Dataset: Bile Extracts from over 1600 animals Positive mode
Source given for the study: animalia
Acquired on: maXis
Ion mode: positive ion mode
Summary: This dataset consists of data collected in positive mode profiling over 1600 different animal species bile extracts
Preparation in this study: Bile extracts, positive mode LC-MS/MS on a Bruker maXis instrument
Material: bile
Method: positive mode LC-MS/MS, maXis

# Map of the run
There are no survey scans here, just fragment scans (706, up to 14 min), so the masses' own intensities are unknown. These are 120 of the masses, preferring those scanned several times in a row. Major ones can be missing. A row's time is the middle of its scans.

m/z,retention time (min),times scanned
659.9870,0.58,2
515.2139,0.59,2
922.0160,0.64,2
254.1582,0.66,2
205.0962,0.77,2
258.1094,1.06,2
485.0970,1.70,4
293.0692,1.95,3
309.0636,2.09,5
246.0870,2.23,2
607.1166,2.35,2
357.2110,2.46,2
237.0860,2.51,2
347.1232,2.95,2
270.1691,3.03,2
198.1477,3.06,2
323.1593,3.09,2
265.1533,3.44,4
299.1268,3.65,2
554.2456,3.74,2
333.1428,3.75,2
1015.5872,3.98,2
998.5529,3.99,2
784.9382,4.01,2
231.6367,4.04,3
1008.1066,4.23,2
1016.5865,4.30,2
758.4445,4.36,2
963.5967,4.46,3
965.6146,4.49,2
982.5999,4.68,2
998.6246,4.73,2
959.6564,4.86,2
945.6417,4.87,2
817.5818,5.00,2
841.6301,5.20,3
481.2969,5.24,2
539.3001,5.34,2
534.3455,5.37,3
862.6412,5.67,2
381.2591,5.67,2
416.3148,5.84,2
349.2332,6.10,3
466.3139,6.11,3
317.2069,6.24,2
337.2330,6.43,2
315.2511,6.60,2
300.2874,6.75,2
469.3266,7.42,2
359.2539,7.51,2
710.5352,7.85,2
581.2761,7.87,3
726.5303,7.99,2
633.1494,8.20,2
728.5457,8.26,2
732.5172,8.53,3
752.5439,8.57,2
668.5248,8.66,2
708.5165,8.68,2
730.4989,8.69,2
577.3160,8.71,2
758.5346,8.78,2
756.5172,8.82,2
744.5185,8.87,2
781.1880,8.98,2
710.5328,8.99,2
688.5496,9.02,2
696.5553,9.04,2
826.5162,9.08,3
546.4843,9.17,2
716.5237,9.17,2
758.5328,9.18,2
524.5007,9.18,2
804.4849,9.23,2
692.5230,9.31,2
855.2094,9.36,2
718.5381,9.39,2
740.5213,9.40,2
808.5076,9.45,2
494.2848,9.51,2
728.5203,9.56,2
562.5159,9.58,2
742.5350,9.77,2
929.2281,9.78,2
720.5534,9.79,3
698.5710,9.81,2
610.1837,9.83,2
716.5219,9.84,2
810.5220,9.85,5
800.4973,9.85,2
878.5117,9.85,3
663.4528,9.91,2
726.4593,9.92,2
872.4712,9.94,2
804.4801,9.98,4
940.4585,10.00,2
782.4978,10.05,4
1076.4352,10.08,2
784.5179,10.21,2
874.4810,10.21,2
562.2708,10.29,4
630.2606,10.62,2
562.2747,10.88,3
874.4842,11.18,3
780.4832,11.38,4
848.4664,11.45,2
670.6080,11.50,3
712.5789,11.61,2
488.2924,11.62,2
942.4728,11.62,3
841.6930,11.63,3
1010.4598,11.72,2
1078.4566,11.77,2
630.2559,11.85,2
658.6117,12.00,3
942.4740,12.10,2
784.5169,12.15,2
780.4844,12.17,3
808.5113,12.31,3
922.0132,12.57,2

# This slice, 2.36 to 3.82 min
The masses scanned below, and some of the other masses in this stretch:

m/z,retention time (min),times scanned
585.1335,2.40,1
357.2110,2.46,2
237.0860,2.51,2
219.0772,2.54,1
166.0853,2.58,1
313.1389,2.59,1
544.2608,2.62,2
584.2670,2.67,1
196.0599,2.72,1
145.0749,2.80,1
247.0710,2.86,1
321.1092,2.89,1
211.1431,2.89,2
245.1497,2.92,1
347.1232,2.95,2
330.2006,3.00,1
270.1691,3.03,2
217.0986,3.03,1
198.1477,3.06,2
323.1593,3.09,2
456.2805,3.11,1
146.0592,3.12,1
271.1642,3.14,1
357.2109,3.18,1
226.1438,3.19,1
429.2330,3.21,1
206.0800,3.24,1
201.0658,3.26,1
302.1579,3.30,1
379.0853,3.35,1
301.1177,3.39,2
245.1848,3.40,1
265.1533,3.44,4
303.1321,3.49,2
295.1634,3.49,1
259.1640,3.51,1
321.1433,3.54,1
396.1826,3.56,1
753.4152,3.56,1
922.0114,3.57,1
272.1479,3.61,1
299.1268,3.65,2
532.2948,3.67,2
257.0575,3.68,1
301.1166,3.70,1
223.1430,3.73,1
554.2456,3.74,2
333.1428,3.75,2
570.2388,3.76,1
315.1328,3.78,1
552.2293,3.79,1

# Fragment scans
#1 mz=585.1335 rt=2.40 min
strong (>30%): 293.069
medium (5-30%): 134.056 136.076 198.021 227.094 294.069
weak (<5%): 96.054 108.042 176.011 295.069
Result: Possibly a dimer of the ion at 293.069. No formula scored well. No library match.

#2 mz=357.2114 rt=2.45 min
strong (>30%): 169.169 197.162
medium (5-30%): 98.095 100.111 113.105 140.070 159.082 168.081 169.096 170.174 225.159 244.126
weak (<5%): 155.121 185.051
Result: By mass alone: 169.169 C10H21N2+, 100.111 C6H14N+, 98.095 C6H12N+. No formula scored well. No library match.

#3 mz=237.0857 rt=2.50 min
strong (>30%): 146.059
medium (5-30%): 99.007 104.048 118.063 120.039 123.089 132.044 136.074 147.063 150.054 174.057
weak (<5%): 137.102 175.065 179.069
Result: Formylkynurenine, NC(CC(=O)c1ccccc1NC=O)C(=O)O; C11H12N2O4, [M+H]+. No standard was run.
Assigned peaks:
- m/z 99.007 C4H3O3+
- m/z 104.048 C7H6N+
- m/z 132.044 C8H6NO+
- m/z 136.074 C8H10NO+
- m/z 146.059 C9H8NO+
- m/z 150.054 C8H8NO2+ (piece *C(=O)c1ccccc1NC=O)
- m/z 179.069 C10H11O3+
Chance of each structure for C11H12N2O4 [M+H]+:
- Formylkynurenine, NC(CC(=O)c1ccccc1NC=O)C(=O)O, p=0.92
- something else, p=0.08

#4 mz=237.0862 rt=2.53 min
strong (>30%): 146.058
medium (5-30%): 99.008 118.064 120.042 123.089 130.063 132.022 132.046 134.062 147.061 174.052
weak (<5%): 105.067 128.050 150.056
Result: C11H13N2O4+; most likely C11H12N2O4 as [M+H]+. No structure assigned.
Assigned peaks:
- m/z 99.008 C4H3O3+
- m/z 118.064 C8H8N+
- m/z 120.042 C7H6NO+
Chance of each structure for C11H12N2O4 [M+H]+:
- Formylkynurenine, NC(CC(=O)c1ccccc1NC=O)C(=O)O, p=0.38
- 4-(2-aminophenyl)-2-formamido-4-oxobutanoic acid, Nc1ccccc1C(=O)CC(NC=O)C(=O)O, p=0.04
- something else, p=0.58

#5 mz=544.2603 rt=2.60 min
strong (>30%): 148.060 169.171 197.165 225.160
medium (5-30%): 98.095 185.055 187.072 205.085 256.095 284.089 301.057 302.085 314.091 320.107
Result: By mass alone: 98.095 C6H12N+. No formula scored well. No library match.

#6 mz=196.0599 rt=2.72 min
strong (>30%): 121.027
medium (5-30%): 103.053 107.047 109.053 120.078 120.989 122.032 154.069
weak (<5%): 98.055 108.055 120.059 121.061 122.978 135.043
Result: The ion is C9H10NO4+.
Assigned peaks:
- m/z 103.053 C8H7+
- m/z 121.027 C7H5O2+
- m/z 135.043 C8H7O2+

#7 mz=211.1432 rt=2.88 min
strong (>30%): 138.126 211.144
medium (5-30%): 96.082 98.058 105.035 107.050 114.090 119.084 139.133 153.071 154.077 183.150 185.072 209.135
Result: [M+H]+ of C11H18N2O2; a weak lead is Cyclo(proline-leucine), CC(C)CC1NC(=O)C2CCCN2C1=O or something close to it.

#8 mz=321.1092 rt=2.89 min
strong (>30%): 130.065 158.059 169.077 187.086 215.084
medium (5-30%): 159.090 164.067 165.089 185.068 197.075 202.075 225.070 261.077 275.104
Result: Mass differences fit CH2O2 to 275.104. By mass alone: 130.065 C9H8N+. No formula scored well. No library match.

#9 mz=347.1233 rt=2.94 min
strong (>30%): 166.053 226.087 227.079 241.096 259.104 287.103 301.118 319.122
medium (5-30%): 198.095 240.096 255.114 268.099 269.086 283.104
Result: Tentative composition C17H19N2O6+.
Assigned peaks:
- m/z 227.079 C13H11N2O2+
- m/z 241.096 C14H13N2O2+
- m/z 287.103 C15H15N2O4+
- m/z 301.118 C16H17N2O4+

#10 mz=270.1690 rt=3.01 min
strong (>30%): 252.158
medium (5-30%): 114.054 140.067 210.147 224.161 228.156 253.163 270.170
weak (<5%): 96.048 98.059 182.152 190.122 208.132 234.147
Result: C14H24NO4+; most likely C14H23NO4 as [M+H]+. No structure assigned.
Assigned peaks:
- m/z 114.054 C5H8NO2+
- m/z 182.152 C11H20NO+
- m/z 210.147 C12H20NO2+
- m/z 224.161 C13H22NO2+
- m/z 228.156 C12H22NO3+
- m/z 234.147 C14H20NO2+
- m/z 252.158 C14H22NO3+
- m/z 270.170 C14H24NO4+ precursor
Chance of each structure for C14H23NO4 [M+H]+:
- O=C(O)CCCCCCCC(=O)C=CC=NCCO, p=0.27
- CCCCCCCC(=O)C1=C(O)C(CCO)NC1=O, p=0.05
- something else, p=0.68

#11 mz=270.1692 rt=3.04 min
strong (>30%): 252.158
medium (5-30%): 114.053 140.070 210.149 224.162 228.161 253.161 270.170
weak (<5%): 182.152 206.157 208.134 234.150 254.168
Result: C14H24NO4+; most likely C14H23NO4 as [M+H]+. No structure assigned.
Assigned peaks:
- m/z 114.053 C5H8NO2+
- m/z 140.070 C7H10NO2+
- m/z 182.152 C11H20NO+
- m/z 210.149 C12H20NO2+
- m/z 224.162 C13H22NO2+
- m/z 234.150 C14H20NO2+
- m/z 252.158 C14H22NO3+
- m/z 270.170 C14H24NO4+ precursor
Chance of each structure for C14H23NO4 [M+H]+:
- O=C(O)CCCCCCCC(=O)C=CC=NCCO, p=0.28
- CCCCCCCC(=O)C1=C(O)C(CCO)NC1=O, p=0.05
- something else, p=0.67

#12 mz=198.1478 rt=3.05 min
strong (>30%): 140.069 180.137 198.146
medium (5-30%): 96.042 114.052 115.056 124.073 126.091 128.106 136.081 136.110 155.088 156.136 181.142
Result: Mass differences fit H2O to 180.137. Candidate ion formulas, none certain: C11H20NO2+, score 0.92. Assuming C11H20NO2+: assigned product ions: 180.137 C11H18NO+, 140.069 C7H10NO2+, 136.110 C9H14N+, 128.106 C7H14NO+, 126.091 C7H12NO+. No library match.

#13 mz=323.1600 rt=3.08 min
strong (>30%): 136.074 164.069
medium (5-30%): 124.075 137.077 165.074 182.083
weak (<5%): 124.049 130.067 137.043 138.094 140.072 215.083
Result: The ion is C16H23N2O5+.
Assigned peaks:
- m/z 124.075 C7H10NO+
- m/z 136.074 C8H10NO+
- m/z 164.069 C9H10NO2+

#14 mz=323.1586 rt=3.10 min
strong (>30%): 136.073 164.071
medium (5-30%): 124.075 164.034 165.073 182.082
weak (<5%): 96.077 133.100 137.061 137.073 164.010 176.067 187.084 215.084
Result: The ion is C16H23N2O5+.
Assigned peaks:
- m/z 124.075 C7H10NO+
- m/z 164.034 C8H6NO3+
- m/z 164.071 C9H10NO2+
- m/z 182.082 C9H12NO3+

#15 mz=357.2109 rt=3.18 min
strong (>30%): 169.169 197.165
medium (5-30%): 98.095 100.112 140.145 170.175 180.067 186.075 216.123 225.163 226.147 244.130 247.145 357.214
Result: By mass alone: 169.169 C10H21N2+, 100.112 C6H14N+, 98.095 C6H12N+. No formula scored well. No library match.

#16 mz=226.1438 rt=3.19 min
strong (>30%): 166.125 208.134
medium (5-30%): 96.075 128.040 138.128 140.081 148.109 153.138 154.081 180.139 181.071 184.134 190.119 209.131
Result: Tentative composition C12H20NO3+.
Assigned peaks:
- m/z 138.128 C9H16N+
- m/z 184.134 C10H18NO2+
- m/z 208.134 C12H18NO2+

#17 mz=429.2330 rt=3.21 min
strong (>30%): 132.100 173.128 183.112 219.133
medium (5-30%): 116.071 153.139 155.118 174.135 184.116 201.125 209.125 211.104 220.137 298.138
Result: Tentative composition C19H33N4O7+.
Assigned peaks:
- m/z 155.118 C8H15N2O+
- m/z 173.128 C8H17N2O2+
- m/z 183.112 C9H15N2O2+
- m/z 211.104 C5H15N4O5+
- m/z 219.133 C9H19N2O4+
- m/z 298.138 C13H20N3O5+

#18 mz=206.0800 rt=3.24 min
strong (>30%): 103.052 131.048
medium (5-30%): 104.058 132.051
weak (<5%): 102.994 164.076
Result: Tentative composition C11H12NO3+. May be an in-source fragment. Some main peaks are unassigned, so the spectrum may be mixed.

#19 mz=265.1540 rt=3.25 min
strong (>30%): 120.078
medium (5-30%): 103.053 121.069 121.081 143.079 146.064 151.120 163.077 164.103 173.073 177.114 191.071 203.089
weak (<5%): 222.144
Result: C14H21N2O3+; most likely C14H20N2O3 as [M+H]+. No structure assigned. Class: Carboxylic acids and derivatives.
Assigned peaks:
- m/z 103.053 C8H7+
- m/z 143.079 C6H11N2O2+

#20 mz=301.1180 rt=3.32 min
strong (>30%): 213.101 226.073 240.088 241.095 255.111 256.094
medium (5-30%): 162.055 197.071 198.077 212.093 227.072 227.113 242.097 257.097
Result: The ion is C16H17N2O4+.
Assigned peaks:
- m/z 162.055 C9H8NO2+
- m/z 197.071 C12H9N2O+
- m/z 198.077 C9H12NO4+
- m/z 213.101 C13H13N2O+
- m/z 241.095 C14H13N2O2+
- m/z 255.111 C15H15N2O2+
- m/z 256.094 C15H14NO3+
Chance of each structure for C16H16N2O4 [M+H]+:
- C=CC1=C(C)C(=CC2=NC(=O)C(CCC(=O)O)=C2C)NC1=O, p=0.14
- CCc1cc(=O)n(C)c2c1C(=O)C1=C(NC(O)C=C1C)C2=O, p=0.04
- something else, p=0.82

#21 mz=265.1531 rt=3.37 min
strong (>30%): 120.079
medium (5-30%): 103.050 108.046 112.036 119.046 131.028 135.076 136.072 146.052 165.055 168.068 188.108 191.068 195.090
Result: C14H21N2O3+; most likely C14H20N2O3 as [M+H]+. No structure assigned. This scan alone may not settle the call.
Assigned peaks:
- m/z 103.050 C3H7N2O2+
- m/z 119.046 C3H7N2O3+
- m/z 120.079 C8H10N+
- m/z 135.076 C4H11N2O3+
- m/z 191.068 C11H11O3+
- m/z 195.090 C13H11N2+

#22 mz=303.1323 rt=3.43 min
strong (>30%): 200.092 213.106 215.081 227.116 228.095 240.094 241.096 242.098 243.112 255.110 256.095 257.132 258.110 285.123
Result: C16H19N2O4+; most likely C16H18N2O4 as [M+H]+. No structure assigned. This scan alone may not settle the call.
Assigned peaks:
- m/z 200.092 C9H14NO4+
- m/z 215.081 C12H11N2O2+
- m/z 227.116 C14H15N2O+
- m/z 241.096 C14H13N2O2+
- m/z 243.112 C14H15N2O2+
- m/z 255.110 C15H15N2O2+
- m/z 256.095 C15H14NO3+
- m/z 258.110 C15H16NO3+
- m/z 285.123 C16H17N2O3+
Chance of each structure for C16H18N2O4 [M+H]+:
- C=CC1=C(C)C(=CC2=C(C)C(CCC(=O)O)C(=O)N2)NC1=O, p=0.15
- C=CC1=C(C)C(=O)NC1=CC1=C(C)C(CCC(=O)O)C(=O)N1, p=0.10
- CC1CN1C1=CC(=O)c2c(c(CO)c(C=CCO)n2C)C1=O, p=0.04
- something else, p=0.71

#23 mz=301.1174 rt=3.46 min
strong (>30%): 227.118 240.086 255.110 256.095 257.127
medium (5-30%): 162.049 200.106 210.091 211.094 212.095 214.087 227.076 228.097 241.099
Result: The ion is C16H17N2O4+.
Assigned peaks:
- m/z 200.106 C13H14NO+
- m/z 210.091 C14H12NO+
- m/z 214.087 C13H12NO2+
- m/z 227.118 C14H15N2O+
- m/z 255.110 C15H15N2O2+
- m/z 256.095 C15H14NO3+
- m/z 257.127 C15H17N2O2+

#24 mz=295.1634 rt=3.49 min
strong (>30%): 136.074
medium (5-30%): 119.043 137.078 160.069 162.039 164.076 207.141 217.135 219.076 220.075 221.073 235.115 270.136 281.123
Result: Tentative composition C15H23N2O4+. Class: Carboxylic acids and derivatives.
Assigned peaks:
- m/z 119.043 C3H7N2O3+
- m/z 136.074 C8H10NO+

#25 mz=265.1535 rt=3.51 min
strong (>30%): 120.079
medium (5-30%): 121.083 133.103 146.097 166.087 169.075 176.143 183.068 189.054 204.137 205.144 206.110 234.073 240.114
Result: Tentative composition C14H21N2O3+.
Assigned peaks:
- m/z 120.079 C8H10N+
- m/z 169.075 C11H9N2+
- m/z 176.143 C12H18N+
- m/z 204.137 C13H18NO+

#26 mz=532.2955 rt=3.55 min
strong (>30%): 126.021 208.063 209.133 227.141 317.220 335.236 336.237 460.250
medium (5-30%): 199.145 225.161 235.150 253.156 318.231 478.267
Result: C26H46NO8S+; most likely C26H45NO8S as [M+H]+. No structure assigned. Class: Steroids and steroid derivatives.
Assigned peaks:
- m/z 126.021 C2H8NO3S+
- m/z 199.145 C15H19+
- m/z 208.063 C7H14NO4S+
- m/z 209.133 C13H21S+
- m/z 225.161 C17H21+
- m/z 227.141 C16H19O+
- m/z 235.150 C15H23S+
- m/z 253.156 C18H21O+
- m/z 460.250 C26H38NO4S+
Chance of each structure for C26H45NO8S [M+H]+:
- CC(CCC(=O)NCCS(=O)(=O)O)C1CCC2(O)C3C(O)CC4CC(O)CC(O)C4(C)C3CCC12C, p=0.04
- CC(CCC(=O)NCCS(=O)(=O)O)C1CCC2C3C(O)C(O)C4CC(O)CCC4(C)C3CC(O)C12C (in silico), p=0.03
- CC(CCC(=O)NCCS(=O)(=O)O)C1CCC2C3C(O)CC4CC(O)CC(O)C4(C)C3CC(O)C12C (in silico), p=0.03
- something else, p=0.90

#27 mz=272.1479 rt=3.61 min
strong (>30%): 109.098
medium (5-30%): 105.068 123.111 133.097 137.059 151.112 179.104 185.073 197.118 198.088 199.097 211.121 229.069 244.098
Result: Tentative composition C13H22NO5+. This scan alone may not settle the call. Some main peaks are unassigned, so the spectrum may be mixed.

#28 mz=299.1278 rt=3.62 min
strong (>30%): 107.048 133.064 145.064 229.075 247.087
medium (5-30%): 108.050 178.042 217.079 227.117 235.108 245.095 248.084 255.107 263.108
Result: C18H19O4+; most likely C18H18O4 as [M+H]+. No structure assigned.

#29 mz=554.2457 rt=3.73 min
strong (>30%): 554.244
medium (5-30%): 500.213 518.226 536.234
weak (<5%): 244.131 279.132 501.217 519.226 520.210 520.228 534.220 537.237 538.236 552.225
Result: Mass differences fit H2O to 536.234, 2 H2O to 518.226, 3 H2O to 500.213. Candidate ion formulas, none certain: C30H34F2N3O5+, score 0.15. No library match.

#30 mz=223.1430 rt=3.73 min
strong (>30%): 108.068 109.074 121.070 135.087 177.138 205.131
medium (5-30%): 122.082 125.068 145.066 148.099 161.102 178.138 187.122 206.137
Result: Tentative composition C12H19N2O2+.
Assigned peaks:
- m/z 109.074 C6H9N2+
- m/z 177.138 C11H17N2+
- m/z 187.122 C12H15N2+
- m/z 205.131 C12H17N2O+

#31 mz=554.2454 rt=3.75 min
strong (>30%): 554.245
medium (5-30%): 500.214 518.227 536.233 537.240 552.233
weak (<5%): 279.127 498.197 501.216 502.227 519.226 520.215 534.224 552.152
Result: Level 4: C28H30F3N7O2 | [M+H]+.
Assigned peaks:
- m/z 518.227 C28H27F3N7+
- m/z 519.226 C28H29F2N6O2+
- m/z 536.233 C28H29F3N7O+
- m/z 554.245 C28H31F3N7O2+ precursor

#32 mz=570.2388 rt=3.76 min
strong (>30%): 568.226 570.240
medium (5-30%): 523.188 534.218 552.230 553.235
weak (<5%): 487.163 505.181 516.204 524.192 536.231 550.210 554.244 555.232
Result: Mass differences fit H2O to 552.230, 2 H2O to 534.218, 3 H2O to 516.204. No formula scored well. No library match.

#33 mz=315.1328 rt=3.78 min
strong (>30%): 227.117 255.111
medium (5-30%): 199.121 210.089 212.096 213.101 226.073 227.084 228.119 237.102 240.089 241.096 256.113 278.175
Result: C17H19N2O4+; most likely C17H18N2O4 as [M+H]+. No structure assigned.
Assigned peaks:
- m/z 199.121 C13H15N2+
- m/z 210.089 C14H12NO+
- m/z 227.117 C14H15N2O+
- m/z 237.102 C15H13N2O+
- m/z 241.096 C14H13N2O2+
- m/z 255.111 C15H15N2O2+

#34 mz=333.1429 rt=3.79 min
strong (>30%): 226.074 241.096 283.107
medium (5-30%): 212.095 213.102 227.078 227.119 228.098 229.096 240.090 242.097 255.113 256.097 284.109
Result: C17H21N2O5+; most likely C17H20N2O5 as [M+H]+. No structure assigned.
Assigned peaks:
- m/z 213.102 C13H13N2O+
- m/z 227.119 C14H15N2O+
- m/z 229.096 C13H13N2O2+
- m/z 241.096 C14H13N2O2+
- m/z 255.113 C15H15N2O2+
- m/z 256.097 C15H14NO3+
- m/z 283.107 C16H15N2O3+

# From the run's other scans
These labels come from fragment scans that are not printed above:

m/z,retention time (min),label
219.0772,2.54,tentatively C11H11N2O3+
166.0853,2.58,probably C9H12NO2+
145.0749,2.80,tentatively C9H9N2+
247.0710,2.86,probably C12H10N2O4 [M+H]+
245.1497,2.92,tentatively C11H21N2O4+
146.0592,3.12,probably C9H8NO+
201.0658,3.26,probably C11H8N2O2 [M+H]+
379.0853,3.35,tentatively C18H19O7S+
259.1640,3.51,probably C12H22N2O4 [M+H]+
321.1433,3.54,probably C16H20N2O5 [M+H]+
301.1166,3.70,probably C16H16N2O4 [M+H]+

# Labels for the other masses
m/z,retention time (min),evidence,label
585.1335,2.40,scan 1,not assigned
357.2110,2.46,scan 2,not assigned
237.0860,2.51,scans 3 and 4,"Formylkynurenine, C11H12N2O4 [M+H]+"
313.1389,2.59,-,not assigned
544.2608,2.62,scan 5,not assigned
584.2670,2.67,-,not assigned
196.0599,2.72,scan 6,C9H10NO4+
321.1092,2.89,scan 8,not assigned
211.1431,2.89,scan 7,"tentatively Cyclo(proline-leucine) or an isomer, C11H18N2O2 [M+H]+"
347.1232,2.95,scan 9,tentatively C17H19N2O6+
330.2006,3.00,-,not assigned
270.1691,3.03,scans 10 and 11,probably C14H23NO4 [M+H]+
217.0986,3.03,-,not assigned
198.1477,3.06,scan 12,not assigned
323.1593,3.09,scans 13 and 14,C16H23N2O5+
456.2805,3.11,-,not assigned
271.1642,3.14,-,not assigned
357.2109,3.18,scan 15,not assigned
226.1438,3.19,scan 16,tentatively C12H20NO3+
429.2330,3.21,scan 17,tentatively C19H33N4O7+
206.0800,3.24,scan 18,tentatively C11H12NO3+ (the spectrum may be mixed)
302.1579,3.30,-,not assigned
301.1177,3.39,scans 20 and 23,C16H17N2O4+
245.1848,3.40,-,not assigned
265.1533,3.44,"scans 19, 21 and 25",probably C14H20N2O3 [M+H]+
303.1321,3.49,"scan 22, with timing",probably [M+H-H2O]+ of the molecule that gives 321.1433 (C16H20N2O5)
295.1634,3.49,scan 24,tentatively C15H23N2O4+
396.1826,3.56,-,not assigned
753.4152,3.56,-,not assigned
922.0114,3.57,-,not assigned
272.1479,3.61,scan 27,tentatively C13H22NO5+ (the spectrum may be mixed)
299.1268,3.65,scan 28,probably C18H18O4 [M+H]+
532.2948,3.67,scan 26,probably C26H45NO8S [M+H]+
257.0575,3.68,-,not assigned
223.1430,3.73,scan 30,tentatively C12H19N2O2+
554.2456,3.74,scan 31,probably C28H30F3N7O2 [M+H]+
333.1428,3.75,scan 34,probably C17H20N2O5 [M+H]+
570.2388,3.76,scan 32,not assigned
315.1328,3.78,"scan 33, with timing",probably [M+H-H2O]+ of the molecule that gives 333.1428 (C17H20N2O5)
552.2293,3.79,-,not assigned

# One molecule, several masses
- At 3.54 min, 2 masses probably come from one molecule, C16H20N2O5: 321.1433 [M+H]+ and 303.1321 [M+H-H2O]+.
- At 3.75 min, 2 masses probably come from one molecule, C17H20N2O5: 333.1428 [M+H]+ and 315.1328 [M+H-H2O]+.